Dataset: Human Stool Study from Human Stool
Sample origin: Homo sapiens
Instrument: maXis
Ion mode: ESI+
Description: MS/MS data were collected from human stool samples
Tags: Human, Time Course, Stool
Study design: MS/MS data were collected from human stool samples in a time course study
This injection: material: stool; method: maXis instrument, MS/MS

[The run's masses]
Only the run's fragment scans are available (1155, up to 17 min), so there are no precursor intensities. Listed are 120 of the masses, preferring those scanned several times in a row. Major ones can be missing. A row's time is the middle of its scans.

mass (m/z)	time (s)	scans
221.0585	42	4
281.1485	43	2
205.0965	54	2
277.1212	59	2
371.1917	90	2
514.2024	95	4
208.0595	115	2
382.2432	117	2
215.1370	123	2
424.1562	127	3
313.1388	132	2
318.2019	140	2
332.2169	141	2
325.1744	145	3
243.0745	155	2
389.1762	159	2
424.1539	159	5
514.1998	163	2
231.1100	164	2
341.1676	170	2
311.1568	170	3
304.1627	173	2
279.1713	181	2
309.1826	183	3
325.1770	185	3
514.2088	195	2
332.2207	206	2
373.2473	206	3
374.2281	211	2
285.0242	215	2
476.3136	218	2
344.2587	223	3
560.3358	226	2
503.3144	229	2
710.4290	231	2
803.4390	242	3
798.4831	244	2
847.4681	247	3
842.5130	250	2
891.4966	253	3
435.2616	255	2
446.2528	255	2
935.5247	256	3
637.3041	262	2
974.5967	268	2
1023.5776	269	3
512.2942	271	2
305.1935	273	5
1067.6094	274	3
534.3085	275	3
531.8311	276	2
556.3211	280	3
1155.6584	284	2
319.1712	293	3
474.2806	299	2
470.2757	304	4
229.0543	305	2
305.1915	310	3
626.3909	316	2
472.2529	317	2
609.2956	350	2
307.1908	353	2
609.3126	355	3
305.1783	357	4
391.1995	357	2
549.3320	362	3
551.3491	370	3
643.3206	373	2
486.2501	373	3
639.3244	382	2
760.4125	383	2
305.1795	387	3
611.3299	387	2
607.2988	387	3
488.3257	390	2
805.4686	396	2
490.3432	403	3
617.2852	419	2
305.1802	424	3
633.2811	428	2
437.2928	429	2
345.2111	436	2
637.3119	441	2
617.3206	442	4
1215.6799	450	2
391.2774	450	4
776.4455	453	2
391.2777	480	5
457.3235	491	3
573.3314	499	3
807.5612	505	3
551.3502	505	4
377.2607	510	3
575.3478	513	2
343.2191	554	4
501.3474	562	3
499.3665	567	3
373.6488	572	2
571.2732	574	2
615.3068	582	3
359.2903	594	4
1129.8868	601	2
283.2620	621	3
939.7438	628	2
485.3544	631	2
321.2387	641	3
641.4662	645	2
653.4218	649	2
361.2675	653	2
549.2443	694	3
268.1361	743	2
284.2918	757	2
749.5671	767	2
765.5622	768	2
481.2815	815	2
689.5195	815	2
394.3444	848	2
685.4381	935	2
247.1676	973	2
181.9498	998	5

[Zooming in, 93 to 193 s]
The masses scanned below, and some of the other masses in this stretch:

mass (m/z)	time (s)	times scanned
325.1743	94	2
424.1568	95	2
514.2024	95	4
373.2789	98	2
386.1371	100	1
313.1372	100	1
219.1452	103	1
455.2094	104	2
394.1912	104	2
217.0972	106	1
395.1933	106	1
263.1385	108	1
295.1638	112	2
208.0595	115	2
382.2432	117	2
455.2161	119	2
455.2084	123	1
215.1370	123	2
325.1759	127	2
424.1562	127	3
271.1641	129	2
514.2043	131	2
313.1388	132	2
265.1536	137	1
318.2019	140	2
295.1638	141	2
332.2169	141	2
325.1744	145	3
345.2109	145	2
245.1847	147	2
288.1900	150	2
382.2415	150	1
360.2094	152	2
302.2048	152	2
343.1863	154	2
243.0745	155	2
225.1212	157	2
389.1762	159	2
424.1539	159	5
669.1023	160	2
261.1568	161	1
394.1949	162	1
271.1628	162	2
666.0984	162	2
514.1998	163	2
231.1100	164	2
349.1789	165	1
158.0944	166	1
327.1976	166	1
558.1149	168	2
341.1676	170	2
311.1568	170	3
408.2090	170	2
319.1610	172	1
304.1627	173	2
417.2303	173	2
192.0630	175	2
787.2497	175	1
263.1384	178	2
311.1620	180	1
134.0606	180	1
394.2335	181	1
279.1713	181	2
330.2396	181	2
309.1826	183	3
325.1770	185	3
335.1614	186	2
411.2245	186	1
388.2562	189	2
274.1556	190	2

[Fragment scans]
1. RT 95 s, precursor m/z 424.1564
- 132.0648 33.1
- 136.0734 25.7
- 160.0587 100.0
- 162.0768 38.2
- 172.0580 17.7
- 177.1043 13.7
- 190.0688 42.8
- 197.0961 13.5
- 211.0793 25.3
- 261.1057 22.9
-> Tentative composition C15H26N3O11+.
Chance of each structure for C15H25N3O11 [M+H]+: O=C(O)CN(CCN(CC(=O)O)CC(CO)N(CC(=O)O)CC(=O)O)CC(=O)O, p=0.22; none of these, p=0.78

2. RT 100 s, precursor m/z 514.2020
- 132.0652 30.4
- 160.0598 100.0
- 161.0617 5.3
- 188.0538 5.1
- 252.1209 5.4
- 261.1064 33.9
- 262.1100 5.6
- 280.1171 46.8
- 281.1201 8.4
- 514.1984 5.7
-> Tentatively O=C(O)CN(CCN(CC(=O)O)CC(=O)O)CCN(CC(=O)O)C(COCc1ccccc1)C(=O)O or a related isomer (C22H31N3O11, [M+H]+). Likely class: Carboxylic acids and derivatives.
Chance of each structure for C22H31N3O11 [M+H]+: O=C(O)CN(CCN(CC(=O)O)CC(=O)O)CCN(CC(=O)O)C(COCc1ccccc1)C(=O)O, p=0.42; none of these, p=0.58

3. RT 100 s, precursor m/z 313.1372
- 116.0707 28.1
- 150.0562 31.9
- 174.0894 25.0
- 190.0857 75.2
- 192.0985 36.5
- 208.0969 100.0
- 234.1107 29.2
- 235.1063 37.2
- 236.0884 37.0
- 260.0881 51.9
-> Small ions: 116.0707 C5H10NO2+.

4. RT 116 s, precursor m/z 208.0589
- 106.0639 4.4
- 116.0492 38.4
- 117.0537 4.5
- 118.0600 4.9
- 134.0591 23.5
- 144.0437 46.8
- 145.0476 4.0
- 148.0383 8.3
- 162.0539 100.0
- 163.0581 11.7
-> C10H10NO4+; most likely C10H9NO4 as [M+H]+. No structure assigned. Likely class: Indoles and derivatives.
Chance of each structure for C10H9NO4 [M+H]+: 2-(7-hydroxy-2-oxo-1,3-dihydroindol-3-yl)acetic acid, O=C(O)CC1C(=O)Nc2c(O)cccc21, p=0.14; 2-(6-hydroxy-2-oxo-1,3-dihydroindol-3-yl)acetic acid, O=C(O)CC1C(=O)Nc2cc(O)ccc21, p=0.05; 2-(5-hydroxy-2-oxo-1,3-dihydroindol-3-yl)acetic acid, O=C(O)CC1C(=O)Nc2ccc(O)cc21 (in silico), p=0.03; none of these, p=0.78

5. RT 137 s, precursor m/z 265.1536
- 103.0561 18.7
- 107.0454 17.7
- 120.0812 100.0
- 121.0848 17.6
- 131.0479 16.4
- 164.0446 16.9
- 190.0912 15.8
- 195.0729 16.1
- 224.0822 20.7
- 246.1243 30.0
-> Tentative composition C14H21N2O3+. A better scan would help confirm this. Some main peaks are unassigned, so the spectrum may be mixed.

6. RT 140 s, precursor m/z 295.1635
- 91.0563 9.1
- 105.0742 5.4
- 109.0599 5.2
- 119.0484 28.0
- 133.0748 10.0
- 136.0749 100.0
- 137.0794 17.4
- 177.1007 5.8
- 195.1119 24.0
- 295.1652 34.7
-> Formula C15H22N2O4, ion [M+H]+. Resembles H-Tyr-Ile-OH (Oc1ccc(CC(N)C(=O)NC(C(=O)O)C(C)CC)cc1) but not peak for peak; possibly an isomer. (Organic acids and derivatives > Carboxylic acids and derivatives)

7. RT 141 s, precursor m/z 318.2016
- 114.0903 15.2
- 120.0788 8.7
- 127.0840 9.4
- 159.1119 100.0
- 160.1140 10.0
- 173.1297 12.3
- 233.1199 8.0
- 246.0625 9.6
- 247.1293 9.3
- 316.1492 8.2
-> Tentative composition C14H28N3O5+. A better scan would help confirm this.
Chance of each structure for C14H27N3O5 [M+H]+: Ser-Val-Leu, CC(C)CC(NC(=O)C(NC(=O)C(N)CO)C(C)C)C(=O)O, p=0.12; Ser-Val-Ile, CCC(C)C(NC(=O)C(NC(=O)C(N)CO)C(C)C)C(=O)O, p=0.10; CC(C)CC(NC(=O)C(NC(=O)C(O)CN)C(C)C)C(=O)O, p=0.03; none of these, p=0.75

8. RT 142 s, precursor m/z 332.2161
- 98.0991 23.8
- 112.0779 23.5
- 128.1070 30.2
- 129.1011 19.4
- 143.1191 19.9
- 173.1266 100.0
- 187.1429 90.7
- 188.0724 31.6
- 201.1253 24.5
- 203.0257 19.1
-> C15H30N3O5+; most likely C15H29N3O5 as [M+H]+. No structure assigned. A better scan would help confirm this.

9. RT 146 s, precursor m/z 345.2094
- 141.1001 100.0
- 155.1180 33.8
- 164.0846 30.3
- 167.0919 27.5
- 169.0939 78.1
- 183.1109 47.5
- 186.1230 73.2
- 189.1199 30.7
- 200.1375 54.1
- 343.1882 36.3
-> C15H29N4O5+; most likely C15H28N4O5 as [M+H]+. No structure assigned. A better scan would help confirm this.

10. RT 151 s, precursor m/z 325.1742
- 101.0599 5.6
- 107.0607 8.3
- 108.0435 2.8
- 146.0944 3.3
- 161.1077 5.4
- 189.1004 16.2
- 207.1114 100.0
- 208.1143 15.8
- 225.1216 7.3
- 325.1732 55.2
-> Tentative composition C16H25N2O5+. A better scan would help confirm this.

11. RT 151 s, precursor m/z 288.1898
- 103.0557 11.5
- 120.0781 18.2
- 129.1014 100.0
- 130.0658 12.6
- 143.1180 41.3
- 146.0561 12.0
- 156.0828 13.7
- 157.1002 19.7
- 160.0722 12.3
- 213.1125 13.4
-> Tentative composition C13H26N3O4+. A better scan would help confirm this.

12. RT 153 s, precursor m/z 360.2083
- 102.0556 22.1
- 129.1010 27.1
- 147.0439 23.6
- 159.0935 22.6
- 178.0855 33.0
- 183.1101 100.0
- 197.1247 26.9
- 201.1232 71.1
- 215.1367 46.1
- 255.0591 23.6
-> C16H30N3O6+; most likely C16H29N3O6 as [M+H]+. No structure assigned. A better scan would help confirm this.

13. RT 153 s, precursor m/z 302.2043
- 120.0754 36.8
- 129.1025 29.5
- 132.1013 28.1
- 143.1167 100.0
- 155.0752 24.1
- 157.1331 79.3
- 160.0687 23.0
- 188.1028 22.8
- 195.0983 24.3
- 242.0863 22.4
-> Tentative composition C14H28N3O4+. A better scan would help confirm this. Some main peaks are unassigned, so the spectrum may be mixed.

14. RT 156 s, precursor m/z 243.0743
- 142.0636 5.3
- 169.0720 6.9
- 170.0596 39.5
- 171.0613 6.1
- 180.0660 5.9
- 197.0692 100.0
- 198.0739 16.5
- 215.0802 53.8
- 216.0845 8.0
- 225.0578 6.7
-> Precursor loses CO to 215.0802, CH2O2 to 197.0692. Tentative composition C13H11N2O3+. A better scan would help confirm this.

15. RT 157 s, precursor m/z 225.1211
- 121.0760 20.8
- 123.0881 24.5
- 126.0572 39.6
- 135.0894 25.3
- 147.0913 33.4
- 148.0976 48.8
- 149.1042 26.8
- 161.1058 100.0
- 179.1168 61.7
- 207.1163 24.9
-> Precursor loses CH2O2 to 179.1168, CH2O2 + H2O to 161.1058. Tentative composition C11H17N2O3+. A better scan would help confirm this.

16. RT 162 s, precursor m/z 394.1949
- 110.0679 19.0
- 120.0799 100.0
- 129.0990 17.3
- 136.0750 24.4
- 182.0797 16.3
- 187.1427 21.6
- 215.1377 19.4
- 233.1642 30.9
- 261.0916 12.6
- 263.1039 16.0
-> C19H28N3O6+; most likely C19H27N3O6 as [M+H]+. No structure assigned. A better scan would help confirm this.

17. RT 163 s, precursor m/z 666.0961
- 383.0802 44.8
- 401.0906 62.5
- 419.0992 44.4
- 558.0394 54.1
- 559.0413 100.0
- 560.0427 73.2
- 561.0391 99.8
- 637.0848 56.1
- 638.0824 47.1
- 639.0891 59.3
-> Precursor loses HCN to 639.0891.

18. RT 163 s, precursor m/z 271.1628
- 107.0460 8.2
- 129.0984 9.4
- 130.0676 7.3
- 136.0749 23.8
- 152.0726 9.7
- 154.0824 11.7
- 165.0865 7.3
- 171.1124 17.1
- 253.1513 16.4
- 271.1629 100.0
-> Precursor loses H2O to 253.1513. Tentative composition C13H23N2O4+. A better scan would help confirm this.

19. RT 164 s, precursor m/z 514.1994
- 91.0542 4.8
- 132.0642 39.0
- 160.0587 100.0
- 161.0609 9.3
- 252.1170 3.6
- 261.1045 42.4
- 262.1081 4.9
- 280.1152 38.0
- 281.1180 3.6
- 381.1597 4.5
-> Tentatively O=C(O)CN(CCN(CC(=O)O)CC(=O)O)CCN(CC(=O)O)C(COCc1ccccc1)C(=O)O or a related isomer (C22H31N3O11, [M+H]+). Likely class: Carboxylic acids and derivatives.
Chance of each structure for C22H31N3O11 [M+H]+: O=C(O)CN(CCN(CC(=O)O)CC(=O)O)CCN(CC(=O)O)C(COCc1ccccc1)C(=O)O, p=0.43; none of these, p=0.57

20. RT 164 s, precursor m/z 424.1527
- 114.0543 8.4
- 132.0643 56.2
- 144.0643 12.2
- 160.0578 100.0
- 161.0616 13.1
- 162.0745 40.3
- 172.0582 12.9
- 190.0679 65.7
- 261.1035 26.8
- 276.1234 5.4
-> C15H26N3O11+; most likely C15H25N3O11 as [M+H]+. No structure assigned.

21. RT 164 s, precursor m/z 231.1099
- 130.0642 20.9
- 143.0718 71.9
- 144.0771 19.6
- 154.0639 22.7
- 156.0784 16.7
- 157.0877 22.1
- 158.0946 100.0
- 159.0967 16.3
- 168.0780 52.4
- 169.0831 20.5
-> Precursor loses C2H5NO2 to 156.0784. Likely Tetrahydroharman-3-carboxylic acid, CC1NC(C(=O)O)Cc2c1[nH]c1ccccc21 (C13H14N2O2, [M+H]+). Likely class: Harmala alkaloids.
Chance of each structure for C13H14N2O2 [M+H]+: Tetrahydroharman-3-carboxylic acid, CC1NC(C(=O)O)Cc2c1[nH]c1ccccc21, p=0.73; CC1c2c([nH]c3ccccc23)CNC1C(=O)O, p=0.04; none of these, p=0.23

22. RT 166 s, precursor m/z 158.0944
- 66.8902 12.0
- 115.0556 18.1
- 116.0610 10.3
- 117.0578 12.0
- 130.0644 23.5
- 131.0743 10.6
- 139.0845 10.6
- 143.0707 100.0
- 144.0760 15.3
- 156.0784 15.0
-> Precursor loses C2H4 to 130.0644. Composition C11H12N+; not identified further. A better scan would help confirm this. Some main peaks are unassigned, so the spectrum may be mixed.

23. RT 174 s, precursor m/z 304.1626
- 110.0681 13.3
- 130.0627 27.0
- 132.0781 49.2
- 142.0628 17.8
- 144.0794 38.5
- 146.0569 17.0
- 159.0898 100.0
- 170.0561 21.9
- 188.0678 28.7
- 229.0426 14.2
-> C16H22N3O3+; most likely C16H21N3O3 as [M+H]+. No structure assigned. Likely class: Carboxylic acids and derivatives. A better scan would help confirm this.
Chance of each structure for C16H21N3O3 [M+H]+: tryptophylvaline, CC(C)C(NC(=O)C(N)Cc1c[nH]c2ccccc12)C(=O)O, p=0.29; Val-trp, CC(C)C(N)C(=O)NC(Cc1c[nH]c2ccccc12)C(=O)O, p=0.07; none of these, p=0.64

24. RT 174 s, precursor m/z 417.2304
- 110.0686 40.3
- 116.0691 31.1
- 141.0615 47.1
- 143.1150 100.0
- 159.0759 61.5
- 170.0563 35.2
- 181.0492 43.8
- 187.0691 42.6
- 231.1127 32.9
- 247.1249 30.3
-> Small ions: 116.0691 C5H10NO2+.

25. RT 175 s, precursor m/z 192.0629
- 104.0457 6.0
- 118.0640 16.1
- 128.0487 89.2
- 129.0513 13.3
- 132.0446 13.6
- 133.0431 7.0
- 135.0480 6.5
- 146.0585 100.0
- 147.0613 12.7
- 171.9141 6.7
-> Precursor loses CH2O2 to 146.0585, C2H2O3 to 118.0640. Tentatively (2-oxo-2,3-dihydro-1H-indol-3-yl)acetic acid, O=C(O)CC1C(O)=Nc2ccccc21 (C10H9NO3, [M+H]+). Likely class: Indoles and derivatives. A better scan would help confirm this.
Chance of each structure for C10H9NO3 [M+H]+: (2-oxo-2,3-dihydro-1H-indol-3-yl)acetic acid, O=C(O)CC1C(O)=Nc2ccccc21, p=0.59; 3-(2-hydroxyacetyl)-1,3-dihydroindol-2-one, O=C(CO)C1C(=O)Nc2ccccc21, p=0.08; none of these, p=0.33

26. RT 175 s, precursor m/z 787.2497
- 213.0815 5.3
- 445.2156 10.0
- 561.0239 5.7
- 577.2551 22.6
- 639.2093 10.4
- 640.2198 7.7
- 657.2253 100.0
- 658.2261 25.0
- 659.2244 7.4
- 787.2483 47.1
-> Tentative composition C31H44N6O16P+.

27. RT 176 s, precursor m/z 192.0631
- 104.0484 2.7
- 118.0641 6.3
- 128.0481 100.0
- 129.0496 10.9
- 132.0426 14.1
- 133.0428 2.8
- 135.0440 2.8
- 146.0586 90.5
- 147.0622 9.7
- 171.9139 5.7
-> Precursor loses CH2O2 to 146.0586, C2H4O2 to 132.0426, CH2O2 + H2O to 128.0481. Likely (2-oxo-2,3-dihydro-1H-indol-3-yl)acetic acid, O=C(O)CC1C(O)=Nc2ccccc21 (C10H9NO3, [M+H]+). Likely class: Indoles and derivatives.
Chance of each structure for C10H9NO3 [M+H]+: (2-oxo-2,3-dihydro-1H-indol-3-yl)acetic acid, O=C(O)CC1C(O)=Nc2ccccc21, p=0.86; none of these, p=0.14

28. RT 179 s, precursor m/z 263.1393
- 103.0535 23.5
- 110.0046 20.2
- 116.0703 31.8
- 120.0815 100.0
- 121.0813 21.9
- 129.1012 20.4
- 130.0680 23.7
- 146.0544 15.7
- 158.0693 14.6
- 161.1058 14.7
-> Tentative composition C14H19N2O3+.

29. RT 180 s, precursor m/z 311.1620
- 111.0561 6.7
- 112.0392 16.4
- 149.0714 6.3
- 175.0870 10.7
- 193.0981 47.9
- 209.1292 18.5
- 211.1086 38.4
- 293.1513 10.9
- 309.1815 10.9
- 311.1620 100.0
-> Precursor loses H2O to 293.1513. Small ions: 111.0561 C5H7N2O+. Formula candidates: C15H23N2O5+ 0.22.

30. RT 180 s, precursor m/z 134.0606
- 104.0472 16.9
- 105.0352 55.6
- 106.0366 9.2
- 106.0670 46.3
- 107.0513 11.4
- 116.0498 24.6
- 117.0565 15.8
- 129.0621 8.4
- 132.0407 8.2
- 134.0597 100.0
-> Precursor loses H2O to 116.0498, CO to 106.0670. C8H8NO+; most likely C8H7NO as [M+H]+. No structure assigned. Likely class: Indoles and derivatives. A better scan would help confirm this.
Chance of each structure for C8H7NO [M+H]+: 2-Oxindole, O=C1Cc2ccccc2N1, p=0.16; 3-hydroxyindole, Oc1c[nH]c2ccccc12, p=0.04; none of these, p=0.80

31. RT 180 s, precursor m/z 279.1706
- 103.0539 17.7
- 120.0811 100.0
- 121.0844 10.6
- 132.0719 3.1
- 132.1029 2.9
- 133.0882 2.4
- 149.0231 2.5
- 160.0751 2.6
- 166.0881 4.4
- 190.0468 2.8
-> Tentatively 2-[[(2S)-2-amino-3-phenylpropanoyl]amino]hexanoic acid, CCCCC(NC(=O)C(N)Cc1ccccc1)C(=O)O or a related isomer (C15H22N2O3, [M+H]+). Likely class: Carboxylic acids and derivatives.

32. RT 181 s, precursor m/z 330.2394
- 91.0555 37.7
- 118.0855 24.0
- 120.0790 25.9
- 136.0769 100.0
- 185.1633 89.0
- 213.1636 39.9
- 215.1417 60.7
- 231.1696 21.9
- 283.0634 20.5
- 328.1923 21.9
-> Tentative composition C16H32N3O4+. A better scan would help confirm this.
Chance of each structure for C16H31N3O4 [M+H]+: Val-Val-Ile, CCC(C)C(NC(=O)C(NC(=O)C(N)C(C)C)C(C)C)C(=O)O, p=0.14; none of these, p=0.86

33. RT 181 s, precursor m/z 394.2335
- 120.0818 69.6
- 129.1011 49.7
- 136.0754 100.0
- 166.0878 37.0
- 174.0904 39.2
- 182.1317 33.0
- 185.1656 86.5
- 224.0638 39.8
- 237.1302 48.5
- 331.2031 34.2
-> Formula candidates: C20H32N3O5+ 0.09.

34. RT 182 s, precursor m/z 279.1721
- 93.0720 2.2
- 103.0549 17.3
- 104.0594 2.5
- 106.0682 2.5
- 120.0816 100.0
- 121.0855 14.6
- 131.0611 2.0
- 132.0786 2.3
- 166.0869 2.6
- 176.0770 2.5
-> Tentatively 2-[[(2S)-2-amino-3-phenylpropanoyl]amino]hexanoic acid, CCCCC(NC(=O)C(N)Cc1ccccc1)C(=O)O or a related isomer (C15H22N2O3, [M+H]+). Likely class: Carboxylic acids and derivatives.

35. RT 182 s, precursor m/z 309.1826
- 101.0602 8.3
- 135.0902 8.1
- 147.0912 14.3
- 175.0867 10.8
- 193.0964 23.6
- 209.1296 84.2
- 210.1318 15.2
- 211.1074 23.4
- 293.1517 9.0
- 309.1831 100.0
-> Tentative composition C16H25N2O4+. The call may need more than this one scan.

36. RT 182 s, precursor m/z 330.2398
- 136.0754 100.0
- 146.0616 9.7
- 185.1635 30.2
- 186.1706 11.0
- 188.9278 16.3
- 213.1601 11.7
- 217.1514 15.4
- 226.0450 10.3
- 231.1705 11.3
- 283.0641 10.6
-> Tentative composition C16H32N3O4+. A better scan would help confirm this.
Chance of each structure for C16H31N3O4 [M+H]+: Val-Val-Ile, CCC(C)C(NC(=O)C(NC(=O)C(N)C(C)C)C(C)C)C(=O)O, p=0.12; none of these, p=0.88

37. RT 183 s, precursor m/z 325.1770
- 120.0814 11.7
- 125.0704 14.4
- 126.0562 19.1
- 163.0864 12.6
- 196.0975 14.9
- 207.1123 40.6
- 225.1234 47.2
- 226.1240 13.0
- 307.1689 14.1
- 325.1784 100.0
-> Precursor loses H2O to 307.1689. C16H25N2O5+; most likely C16H24N2O5 as [M+H]+. No structure assigned. A better scan would help confirm this.

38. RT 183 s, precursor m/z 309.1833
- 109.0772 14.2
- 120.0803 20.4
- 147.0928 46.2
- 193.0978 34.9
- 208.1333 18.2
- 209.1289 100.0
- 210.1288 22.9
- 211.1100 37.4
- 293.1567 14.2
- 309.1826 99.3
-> Small ions: 109.0772 C6H9N2+.

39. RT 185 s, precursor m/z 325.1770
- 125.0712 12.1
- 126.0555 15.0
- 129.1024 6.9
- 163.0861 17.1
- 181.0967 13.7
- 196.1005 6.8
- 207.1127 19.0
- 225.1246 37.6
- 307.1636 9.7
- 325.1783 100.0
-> C16H25N2O5+; most likely C16H24N2O5 as [M+H]+. No structure assigned. A better scan would help confirm this.

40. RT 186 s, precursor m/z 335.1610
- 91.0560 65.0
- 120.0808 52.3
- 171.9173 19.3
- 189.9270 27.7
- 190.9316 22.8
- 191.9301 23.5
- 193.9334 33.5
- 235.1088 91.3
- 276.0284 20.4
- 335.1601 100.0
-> Tentative composition C17H23N2O5+. Another ion of the same compound would help confirm this. Some main peaks are unassigned, so the spectrum may be mixed.

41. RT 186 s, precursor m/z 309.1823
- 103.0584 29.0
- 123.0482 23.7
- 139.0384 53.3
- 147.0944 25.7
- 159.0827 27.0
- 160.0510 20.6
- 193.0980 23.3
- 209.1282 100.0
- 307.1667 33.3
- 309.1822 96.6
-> Tentative composition C16H25N2O4+. The call may need more than this one scan.

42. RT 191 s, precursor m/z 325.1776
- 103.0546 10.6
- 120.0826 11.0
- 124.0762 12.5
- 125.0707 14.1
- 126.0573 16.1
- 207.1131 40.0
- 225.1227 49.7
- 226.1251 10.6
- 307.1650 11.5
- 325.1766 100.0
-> Precursor loses H2O to 307.1650. Tentative composition C16H25N2O5+. A better scan would help confirm this.

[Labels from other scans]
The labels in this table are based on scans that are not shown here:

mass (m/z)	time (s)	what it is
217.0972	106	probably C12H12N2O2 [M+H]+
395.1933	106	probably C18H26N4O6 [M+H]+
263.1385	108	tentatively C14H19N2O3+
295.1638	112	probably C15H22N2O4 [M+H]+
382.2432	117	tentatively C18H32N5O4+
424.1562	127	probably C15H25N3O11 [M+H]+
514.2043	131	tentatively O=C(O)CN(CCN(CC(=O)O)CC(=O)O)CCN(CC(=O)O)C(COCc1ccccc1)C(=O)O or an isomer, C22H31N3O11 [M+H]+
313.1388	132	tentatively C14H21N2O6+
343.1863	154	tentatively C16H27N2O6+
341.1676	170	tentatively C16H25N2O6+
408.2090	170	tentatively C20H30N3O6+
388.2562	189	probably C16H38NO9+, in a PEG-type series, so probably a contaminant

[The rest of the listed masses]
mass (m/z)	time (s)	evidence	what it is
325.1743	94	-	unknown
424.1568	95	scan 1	tentatively C15H26N3O11+
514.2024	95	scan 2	tentatively O=C(O)CN(CCN(CC(=O)O)CC(=O)O)CCN(CC(=O)O)C(COCc1ccccc1)C(=O)O or an isomer, C22H31N3O11 [M+H]+
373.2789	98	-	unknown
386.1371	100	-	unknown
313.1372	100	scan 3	unknown
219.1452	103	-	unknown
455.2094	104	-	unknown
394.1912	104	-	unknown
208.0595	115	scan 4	probably C10H9NO4 [M+H]+
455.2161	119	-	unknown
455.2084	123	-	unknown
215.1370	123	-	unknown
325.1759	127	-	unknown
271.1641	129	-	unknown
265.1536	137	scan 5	tentatively C14H21N2O3+ (the spectrum may be mixed)
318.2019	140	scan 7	tentatively C14H28N3O5+
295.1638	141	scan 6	tentatively H-Tyr-Ile-OH or an isomer, C15H22N2O4 [M+H]+
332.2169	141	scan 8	probably C15H29N3O5 [M+H]+
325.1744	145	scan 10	tentatively C16H25N2O5+
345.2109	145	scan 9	probably C15H28N4O5 [M+H]+
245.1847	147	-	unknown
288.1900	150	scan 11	tentatively C13H26N3O4+
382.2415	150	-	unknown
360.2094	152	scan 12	probably C16H29N3O6 [M+H]+
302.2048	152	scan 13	tentatively C14H28N3O4+ (the spectrum may be mixed)
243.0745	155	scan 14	tentatively C13H11N2O3+
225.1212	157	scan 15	tentatively C11H17N2O3+
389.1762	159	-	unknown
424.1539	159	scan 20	probably C15H25N3O11 [M+H]+
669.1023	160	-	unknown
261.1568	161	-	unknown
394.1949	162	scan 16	probably C19H27N3O6 [M+H]+
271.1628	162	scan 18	tentatively C13H23N2O4+
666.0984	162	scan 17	unknown
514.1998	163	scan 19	tentatively O=C(O)CN(CCN(CC(=O)O)CC(=O)O)CCN(CC(=O)O)C(COCc1ccccc1)C(=O)O or an isomer, C22H31N3O11 [M+H]+
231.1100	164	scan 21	likely Tetrahydroharman-3-carboxylic acid, C13H14N2O2 [M+H]+
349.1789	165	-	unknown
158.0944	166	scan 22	probably C11H12N+ (the spectrum may be mixed)
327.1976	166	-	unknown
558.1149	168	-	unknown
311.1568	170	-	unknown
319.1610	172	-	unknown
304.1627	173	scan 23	probably C16H21N3O3 [M+H]+
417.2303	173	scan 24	unknown
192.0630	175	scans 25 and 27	likely (2-oxo-2,3-dihydro-1H-indol-3-yl)acetic acid, C10H9NO3 [M+H]+
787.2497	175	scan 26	tentatively C31H44N6O16P+
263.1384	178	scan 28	tentatively C14H19N2O3+
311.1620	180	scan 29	unknown
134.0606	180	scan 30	probably C8H7NO [M+H]+
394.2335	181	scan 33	unknown
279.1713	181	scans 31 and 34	tentatively 2-[[(2S)-2-amino-3-phenylpropanoyl]amino]hexanoic acid or an isomer, C15H22N2O3 [M+H]+
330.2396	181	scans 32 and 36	tentatively C16H32N3O4+
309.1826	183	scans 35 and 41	tentatively C16H25N2O4+
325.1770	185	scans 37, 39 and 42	probably C16H24N2O5 [M+H]+
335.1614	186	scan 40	tentatively C17H23N2O5+ (the spectrum may be mixed)
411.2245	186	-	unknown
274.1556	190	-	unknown